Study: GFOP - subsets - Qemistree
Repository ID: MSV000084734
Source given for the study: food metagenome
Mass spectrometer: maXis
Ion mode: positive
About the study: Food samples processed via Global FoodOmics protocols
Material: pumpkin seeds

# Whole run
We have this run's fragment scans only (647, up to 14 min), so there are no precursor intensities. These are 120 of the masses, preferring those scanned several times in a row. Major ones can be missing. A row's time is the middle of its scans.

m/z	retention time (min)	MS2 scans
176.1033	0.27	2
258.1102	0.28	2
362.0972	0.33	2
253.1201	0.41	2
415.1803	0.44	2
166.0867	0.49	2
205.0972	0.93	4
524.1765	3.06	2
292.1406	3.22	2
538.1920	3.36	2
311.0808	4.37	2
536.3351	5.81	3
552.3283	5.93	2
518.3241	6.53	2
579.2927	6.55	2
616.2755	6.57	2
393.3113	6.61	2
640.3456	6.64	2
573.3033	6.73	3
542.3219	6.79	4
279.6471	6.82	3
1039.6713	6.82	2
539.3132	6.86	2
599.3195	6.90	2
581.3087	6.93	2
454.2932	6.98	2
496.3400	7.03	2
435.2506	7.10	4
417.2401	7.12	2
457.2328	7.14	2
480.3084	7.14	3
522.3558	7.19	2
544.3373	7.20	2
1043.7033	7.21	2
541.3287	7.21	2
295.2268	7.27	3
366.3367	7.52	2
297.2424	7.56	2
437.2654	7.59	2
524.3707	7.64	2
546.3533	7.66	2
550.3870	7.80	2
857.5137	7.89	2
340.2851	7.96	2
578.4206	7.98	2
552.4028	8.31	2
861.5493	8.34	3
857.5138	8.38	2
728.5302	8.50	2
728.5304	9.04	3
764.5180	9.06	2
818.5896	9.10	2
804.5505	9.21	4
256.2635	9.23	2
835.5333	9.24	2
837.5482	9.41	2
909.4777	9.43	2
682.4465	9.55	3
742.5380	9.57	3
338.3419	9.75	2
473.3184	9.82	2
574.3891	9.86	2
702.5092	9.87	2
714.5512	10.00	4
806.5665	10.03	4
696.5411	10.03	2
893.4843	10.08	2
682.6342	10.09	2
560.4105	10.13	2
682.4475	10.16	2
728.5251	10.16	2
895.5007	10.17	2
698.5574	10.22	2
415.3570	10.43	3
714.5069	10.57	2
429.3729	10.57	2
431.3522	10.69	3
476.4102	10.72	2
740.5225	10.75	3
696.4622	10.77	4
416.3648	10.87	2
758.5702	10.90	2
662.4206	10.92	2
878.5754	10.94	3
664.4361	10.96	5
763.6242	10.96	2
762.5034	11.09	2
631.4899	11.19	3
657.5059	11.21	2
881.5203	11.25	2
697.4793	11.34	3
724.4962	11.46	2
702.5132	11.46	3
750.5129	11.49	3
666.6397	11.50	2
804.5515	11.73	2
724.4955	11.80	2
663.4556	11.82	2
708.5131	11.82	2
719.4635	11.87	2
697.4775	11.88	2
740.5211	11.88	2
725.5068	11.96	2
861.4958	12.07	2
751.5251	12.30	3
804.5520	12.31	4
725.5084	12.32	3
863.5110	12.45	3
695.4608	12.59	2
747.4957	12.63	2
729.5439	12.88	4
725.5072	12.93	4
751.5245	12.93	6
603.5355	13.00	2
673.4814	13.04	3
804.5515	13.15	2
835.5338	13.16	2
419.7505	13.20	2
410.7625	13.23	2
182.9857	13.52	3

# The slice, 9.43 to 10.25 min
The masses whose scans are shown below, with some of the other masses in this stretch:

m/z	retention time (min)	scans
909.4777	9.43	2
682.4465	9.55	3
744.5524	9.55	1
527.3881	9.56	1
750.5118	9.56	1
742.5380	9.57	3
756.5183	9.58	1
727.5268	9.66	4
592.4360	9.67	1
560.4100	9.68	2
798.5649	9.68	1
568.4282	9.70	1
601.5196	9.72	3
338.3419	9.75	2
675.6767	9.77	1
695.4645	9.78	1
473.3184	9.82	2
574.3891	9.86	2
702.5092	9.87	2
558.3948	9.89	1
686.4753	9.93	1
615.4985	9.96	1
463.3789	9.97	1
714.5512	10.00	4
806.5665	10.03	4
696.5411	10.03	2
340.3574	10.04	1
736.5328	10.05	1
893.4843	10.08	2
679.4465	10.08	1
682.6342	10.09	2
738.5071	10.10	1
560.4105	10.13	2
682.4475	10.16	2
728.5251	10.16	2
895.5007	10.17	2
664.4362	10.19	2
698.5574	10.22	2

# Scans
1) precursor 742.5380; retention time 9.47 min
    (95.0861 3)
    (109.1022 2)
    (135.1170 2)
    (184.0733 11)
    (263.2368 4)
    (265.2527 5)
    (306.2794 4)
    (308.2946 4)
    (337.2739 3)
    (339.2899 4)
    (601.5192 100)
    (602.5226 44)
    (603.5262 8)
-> Composition C41H77NO8P+; not identified further.

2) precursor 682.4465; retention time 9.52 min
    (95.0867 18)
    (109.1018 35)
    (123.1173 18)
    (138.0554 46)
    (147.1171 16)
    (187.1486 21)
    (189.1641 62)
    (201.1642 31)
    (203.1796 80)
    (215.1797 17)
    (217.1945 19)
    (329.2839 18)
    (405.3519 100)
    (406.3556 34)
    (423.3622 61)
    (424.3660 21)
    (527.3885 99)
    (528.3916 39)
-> Best ion formula, uncertain: C44H60NO5+. Estimated probability 0.82.
Peak assignments:
215.1797 C16H23+
203.1796 C15H23+
201.1642 C15H21+
189.1641 C14H21+
187.1486 C14H19+
147.1171 C11H15+
138.0554 C7H8NO2+
123.1173 C9H15+
109.1018 C8H13+
95.0867 C7H11+

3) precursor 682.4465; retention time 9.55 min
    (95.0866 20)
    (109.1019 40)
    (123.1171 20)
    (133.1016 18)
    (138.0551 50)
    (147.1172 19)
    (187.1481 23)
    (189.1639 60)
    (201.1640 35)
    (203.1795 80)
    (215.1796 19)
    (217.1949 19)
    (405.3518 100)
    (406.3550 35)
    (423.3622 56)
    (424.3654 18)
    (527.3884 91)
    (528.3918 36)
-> Best ion formula, uncertain: C44H60NO5+. Estimated probability 0.82.
Peak assignments:
215.1796 C16H23+
203.1795 C15H23+
201.1640 C15H21+
189.1639 C14H21+
187.1481 C14H19+
147.1172 C11H15+
138.0551 C7H8NO2+
133.1016 C10H13+
123.1171 C9H15+
109.1019 C8H13+
95.0866 C7H11+

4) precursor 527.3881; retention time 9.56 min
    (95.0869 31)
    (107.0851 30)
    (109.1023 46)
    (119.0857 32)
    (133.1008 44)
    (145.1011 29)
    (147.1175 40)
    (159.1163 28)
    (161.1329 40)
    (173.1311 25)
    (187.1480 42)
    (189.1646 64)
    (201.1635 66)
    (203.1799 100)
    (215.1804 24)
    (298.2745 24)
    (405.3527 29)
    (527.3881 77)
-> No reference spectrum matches. No confident formula. By mass alone: 161.1329 C12H17+, 147.1175 C11H15+, 119.0857 C9H11+.

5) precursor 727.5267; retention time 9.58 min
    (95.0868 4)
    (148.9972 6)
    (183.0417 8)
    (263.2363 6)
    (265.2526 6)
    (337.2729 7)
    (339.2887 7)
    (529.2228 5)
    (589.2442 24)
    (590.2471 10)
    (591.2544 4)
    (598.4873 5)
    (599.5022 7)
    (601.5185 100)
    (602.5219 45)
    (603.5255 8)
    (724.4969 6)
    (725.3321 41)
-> Best ion formula, uncertain: C41H76O8P+. This ion alone may not settle the call.

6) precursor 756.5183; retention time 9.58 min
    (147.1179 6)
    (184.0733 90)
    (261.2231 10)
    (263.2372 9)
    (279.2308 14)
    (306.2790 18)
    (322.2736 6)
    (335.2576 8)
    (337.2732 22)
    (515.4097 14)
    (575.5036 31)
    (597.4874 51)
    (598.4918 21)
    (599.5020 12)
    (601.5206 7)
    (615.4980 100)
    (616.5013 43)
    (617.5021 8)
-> Composition C41H75NO9P+; not identified further. Estimated probability 1.00.
Peak assignments:
601.5206 C39H69O4+ loss of C2H6NO5P
597.4874 C32H70O7P+ loss of C9H5NO2
263.2372 C18H31O+
261.2231 C18H29O+
184.0733 C5H15NO4P+
147.1179 C11H15+

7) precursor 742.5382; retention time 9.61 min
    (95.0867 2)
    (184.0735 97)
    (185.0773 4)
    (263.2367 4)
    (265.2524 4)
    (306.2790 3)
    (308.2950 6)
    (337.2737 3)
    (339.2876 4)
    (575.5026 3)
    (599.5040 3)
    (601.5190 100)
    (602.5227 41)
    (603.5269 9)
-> Composition C41H77NO8P+; not identified further. Estimated probability 0.99.
Peak assignments:
184.0735 C5H15NO4P+

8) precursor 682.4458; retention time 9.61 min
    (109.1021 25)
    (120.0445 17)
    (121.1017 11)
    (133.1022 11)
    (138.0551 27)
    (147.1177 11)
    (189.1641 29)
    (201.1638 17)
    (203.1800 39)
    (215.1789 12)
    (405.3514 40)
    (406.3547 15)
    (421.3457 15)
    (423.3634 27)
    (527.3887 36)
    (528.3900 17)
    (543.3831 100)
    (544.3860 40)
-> Best ion formula, uncertain: C44H60NO5+.

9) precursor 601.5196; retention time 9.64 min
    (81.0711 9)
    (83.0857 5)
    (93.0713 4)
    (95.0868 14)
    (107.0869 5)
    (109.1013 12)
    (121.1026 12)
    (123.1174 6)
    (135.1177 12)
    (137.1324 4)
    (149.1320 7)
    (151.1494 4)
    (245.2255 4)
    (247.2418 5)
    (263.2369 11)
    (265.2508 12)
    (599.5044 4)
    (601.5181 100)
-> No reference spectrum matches. No confident formula. By mass alone: 135.1177 C10H15+, 123.1174 C9H15+, 109.1013 C8H13+, 83.0857 C6H11+.

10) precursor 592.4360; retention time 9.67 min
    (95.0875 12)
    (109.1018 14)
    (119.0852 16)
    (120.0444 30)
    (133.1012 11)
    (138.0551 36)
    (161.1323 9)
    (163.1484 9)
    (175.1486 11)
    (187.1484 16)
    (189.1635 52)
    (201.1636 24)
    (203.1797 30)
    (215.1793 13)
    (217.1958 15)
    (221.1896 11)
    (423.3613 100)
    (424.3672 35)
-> Best ion formula, uncertain: C38H58NO4+.

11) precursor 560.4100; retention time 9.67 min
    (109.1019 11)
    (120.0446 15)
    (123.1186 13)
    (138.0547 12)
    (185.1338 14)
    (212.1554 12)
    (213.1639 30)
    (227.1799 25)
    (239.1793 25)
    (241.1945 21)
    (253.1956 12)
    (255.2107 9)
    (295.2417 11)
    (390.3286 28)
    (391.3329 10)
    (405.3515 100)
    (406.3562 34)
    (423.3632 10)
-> Best ion formula, uncertain: C37H54NO3+.

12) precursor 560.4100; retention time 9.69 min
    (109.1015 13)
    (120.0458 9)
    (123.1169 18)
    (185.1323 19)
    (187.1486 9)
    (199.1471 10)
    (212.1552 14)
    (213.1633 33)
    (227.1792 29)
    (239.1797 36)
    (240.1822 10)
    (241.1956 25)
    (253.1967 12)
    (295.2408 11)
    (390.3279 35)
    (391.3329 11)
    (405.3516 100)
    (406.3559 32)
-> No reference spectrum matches. No confident formula. By mass alone: 109.1015 C8H13+.

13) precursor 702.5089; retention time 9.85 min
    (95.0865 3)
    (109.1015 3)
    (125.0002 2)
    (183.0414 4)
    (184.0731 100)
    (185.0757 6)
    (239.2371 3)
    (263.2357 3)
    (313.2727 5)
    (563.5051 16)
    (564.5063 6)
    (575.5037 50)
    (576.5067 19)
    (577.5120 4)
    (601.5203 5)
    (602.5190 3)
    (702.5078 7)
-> Level 3: PC 30:2 | C38H72NO8P | [M+H]+. Sum composition; the individual chains are not resolved.
Peak assignments:
702.5078 precursor
563.5051 C36H67O4+ loss of C2H6NO4P

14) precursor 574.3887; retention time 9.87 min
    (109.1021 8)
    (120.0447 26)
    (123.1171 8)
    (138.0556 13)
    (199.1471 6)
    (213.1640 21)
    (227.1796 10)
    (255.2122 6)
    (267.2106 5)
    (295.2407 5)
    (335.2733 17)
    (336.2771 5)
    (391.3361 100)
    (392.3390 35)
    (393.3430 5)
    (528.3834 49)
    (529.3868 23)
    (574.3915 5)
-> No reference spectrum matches. No confident formula. By mass alone: 138.0556 C7H8NO2+, 123.1171 C9H15+, 109.1021 C8H13+.

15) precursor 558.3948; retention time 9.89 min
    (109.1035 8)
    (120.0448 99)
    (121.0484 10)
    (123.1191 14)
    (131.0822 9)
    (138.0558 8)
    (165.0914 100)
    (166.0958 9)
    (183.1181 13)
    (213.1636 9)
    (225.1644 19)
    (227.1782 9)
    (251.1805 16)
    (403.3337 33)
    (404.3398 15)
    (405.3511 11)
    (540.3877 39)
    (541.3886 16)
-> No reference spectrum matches. No confident formula. Precursor loses H2O to 540.3877. By mass alone: 138.0558 C7H8NO2+, 131.0822 C5H11N2O2+.

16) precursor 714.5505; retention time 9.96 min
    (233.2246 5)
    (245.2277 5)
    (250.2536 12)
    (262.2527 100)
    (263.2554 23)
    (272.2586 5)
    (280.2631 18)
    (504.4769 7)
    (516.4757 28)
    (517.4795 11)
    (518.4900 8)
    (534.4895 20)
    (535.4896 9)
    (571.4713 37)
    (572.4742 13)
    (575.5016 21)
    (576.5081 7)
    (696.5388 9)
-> Best ion formula, uncertain: C40H76NO9+. This scan alone may not settle the call.

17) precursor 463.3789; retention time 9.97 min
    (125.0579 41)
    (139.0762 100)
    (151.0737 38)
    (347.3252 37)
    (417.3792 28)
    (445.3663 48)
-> Best ion formula, uncertain: C29H51O4+.

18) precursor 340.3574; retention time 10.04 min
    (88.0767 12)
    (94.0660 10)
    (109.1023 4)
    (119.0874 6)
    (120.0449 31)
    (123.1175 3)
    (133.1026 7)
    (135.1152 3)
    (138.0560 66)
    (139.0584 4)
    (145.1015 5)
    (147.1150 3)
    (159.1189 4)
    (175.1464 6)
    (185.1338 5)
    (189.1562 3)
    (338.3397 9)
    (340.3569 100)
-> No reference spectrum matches. No confident formula. By mass alone: 138.0560 C7H8NO2+, 94.0660 C6H8N+.

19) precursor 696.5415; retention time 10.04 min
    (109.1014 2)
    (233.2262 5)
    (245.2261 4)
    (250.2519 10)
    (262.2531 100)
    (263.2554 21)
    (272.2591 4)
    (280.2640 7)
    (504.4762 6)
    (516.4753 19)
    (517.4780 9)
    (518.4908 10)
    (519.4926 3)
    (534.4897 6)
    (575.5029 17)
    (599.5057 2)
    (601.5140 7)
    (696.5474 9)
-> Composition C40H74NO8+; not identified further.

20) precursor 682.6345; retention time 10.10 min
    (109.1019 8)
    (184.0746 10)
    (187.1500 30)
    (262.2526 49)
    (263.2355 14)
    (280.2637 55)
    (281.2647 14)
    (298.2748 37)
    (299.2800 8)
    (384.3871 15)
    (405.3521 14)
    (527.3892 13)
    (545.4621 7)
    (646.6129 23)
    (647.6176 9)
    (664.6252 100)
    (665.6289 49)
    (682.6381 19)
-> C42H84NO5+; most likely C42H83NO5 as [M+H]+. No structure assigned.

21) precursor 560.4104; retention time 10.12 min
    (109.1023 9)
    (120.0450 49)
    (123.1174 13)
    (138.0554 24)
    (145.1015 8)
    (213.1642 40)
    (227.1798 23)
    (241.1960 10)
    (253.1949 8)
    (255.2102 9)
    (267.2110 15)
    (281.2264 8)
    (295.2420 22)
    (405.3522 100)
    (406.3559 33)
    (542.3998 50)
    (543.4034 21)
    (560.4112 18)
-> Best ion formula, uncertain: C37H54NO3+.

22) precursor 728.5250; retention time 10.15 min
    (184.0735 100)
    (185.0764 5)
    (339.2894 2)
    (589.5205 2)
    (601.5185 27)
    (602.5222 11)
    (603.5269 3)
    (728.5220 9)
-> Level 3: PC 32:3 | C40H74NO8P | [M+H]+. Only the total of carbons and double bonds is known.
Peak assignments:
728.5220 precursor
184.0735 C5H15NO4P+

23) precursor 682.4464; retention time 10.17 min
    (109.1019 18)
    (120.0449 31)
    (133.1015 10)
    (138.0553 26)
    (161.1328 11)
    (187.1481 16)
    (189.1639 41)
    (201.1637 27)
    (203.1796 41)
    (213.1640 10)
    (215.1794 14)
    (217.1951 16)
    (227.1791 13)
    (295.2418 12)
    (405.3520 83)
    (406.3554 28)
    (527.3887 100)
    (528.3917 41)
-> Best ion formula, uncertain: C44H60NO5+.

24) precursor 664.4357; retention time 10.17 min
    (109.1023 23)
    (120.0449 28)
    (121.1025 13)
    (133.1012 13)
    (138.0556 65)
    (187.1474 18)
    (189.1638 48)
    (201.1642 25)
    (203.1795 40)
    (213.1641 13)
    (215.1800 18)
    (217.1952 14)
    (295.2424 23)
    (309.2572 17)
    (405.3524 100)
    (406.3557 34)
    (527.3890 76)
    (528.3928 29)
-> Tentatively Zucchini factor B, CC1(COC(=O)c2ccccc2)CCC2(C)CCC3(C)C4=CCC5C(C)(CCC(OC(=O)c6ccc(N)cc6)C5(C)C)C4=CCC3(C)C2C1 or a related isomer (C44H57NO4, [M+H]+). Estimated probability 0.52.
Structure candidates, most likely first:
Zucchini factor B, CC1(COC(=O)c2ccccc2)CCC2(C)CCC3(C)C4=CCC5C(C)(CCC(OC(=O)c6ccc(N)cc6)C5(C)C)C4=CCC3(C)C2C1 as [M+H]+: 31%
7-Epizucchini factor A, CC1(COC(=O)c2ccccc2)CCC2(C)CCC3(C)C4=C(CCC3(C)C2C1)C1(C)CCC(OC(=O)c2ccc(N)cc2)C(C)(C)C1CC4O as [M+H-H2O]+: 5%
none of these: 64%
Peak assignments:
405.3524 C30H45+
217.1952 C16H25+
215.1800 C16H23+
213.1641 C16H21+
203.1795 C15H23+
201.1642 C15H21+
189.1638 C14H21+
138.0556 C7H8NO2+
133.1012 C10H13+
121.1025 C9H13+
120.0449 C7H6NO+
109.1023 C8H13+

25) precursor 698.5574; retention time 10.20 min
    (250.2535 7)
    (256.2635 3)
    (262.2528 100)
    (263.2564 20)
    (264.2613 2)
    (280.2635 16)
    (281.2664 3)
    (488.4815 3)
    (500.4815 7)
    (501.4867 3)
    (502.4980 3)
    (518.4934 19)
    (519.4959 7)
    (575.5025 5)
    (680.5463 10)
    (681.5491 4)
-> Composition C40H76NO8+; not identified further. This scan alone may not settle the call.

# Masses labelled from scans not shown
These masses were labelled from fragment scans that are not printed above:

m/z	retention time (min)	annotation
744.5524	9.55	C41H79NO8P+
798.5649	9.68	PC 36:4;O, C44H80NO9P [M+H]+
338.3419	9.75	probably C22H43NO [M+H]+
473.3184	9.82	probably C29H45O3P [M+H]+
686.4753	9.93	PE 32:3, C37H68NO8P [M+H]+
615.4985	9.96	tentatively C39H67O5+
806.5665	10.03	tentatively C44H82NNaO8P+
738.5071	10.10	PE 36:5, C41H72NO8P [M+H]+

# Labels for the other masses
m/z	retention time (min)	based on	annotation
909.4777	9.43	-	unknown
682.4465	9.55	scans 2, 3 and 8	tentatively C44H60NO5+
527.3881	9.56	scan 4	unknown
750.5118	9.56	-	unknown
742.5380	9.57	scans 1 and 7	probably C41H77NO8P+
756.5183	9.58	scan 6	C41H75NO9P+
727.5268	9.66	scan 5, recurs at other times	tentatively C41H76O8P+ (perhaps background, or a peak's tail)
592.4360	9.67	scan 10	tentatively C38H58NO4+
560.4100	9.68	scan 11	tentatively C37H54NO3+
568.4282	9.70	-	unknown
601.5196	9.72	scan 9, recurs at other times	unknown (perhaps background, or a peak's tail)
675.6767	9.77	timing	probably [2M+H]+ of the molecule that gives 338.3419 (C22H43NO)
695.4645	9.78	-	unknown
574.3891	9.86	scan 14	unknown
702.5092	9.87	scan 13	PC 30:2, C38H72NO8P [M+H]+
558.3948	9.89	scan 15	unknown
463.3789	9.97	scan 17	tentatively C29H51O4+
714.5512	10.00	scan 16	tentatively C40H76NO9+
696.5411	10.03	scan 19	probably C40H74NO8+
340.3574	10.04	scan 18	unknown
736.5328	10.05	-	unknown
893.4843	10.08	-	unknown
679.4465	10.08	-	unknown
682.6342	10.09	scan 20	probably C42H83NO5 [M+H]+
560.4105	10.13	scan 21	tentatively C37H54NO3+
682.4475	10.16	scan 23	tentatively C44H60NO5+
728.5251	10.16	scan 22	PC 32:3, C40H74NO8P [M+H]+
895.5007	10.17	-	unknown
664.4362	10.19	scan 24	tentatively Zucchini factor B or an isomer, C44H57NO4 [M+H]+
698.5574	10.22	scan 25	probably C40H76NO8+

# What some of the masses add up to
- At 9.75 min, 2 masses probably come from one molecule, C22H43NO: 338.3419 [M+H]+ and 675.6767 [2M+H]+.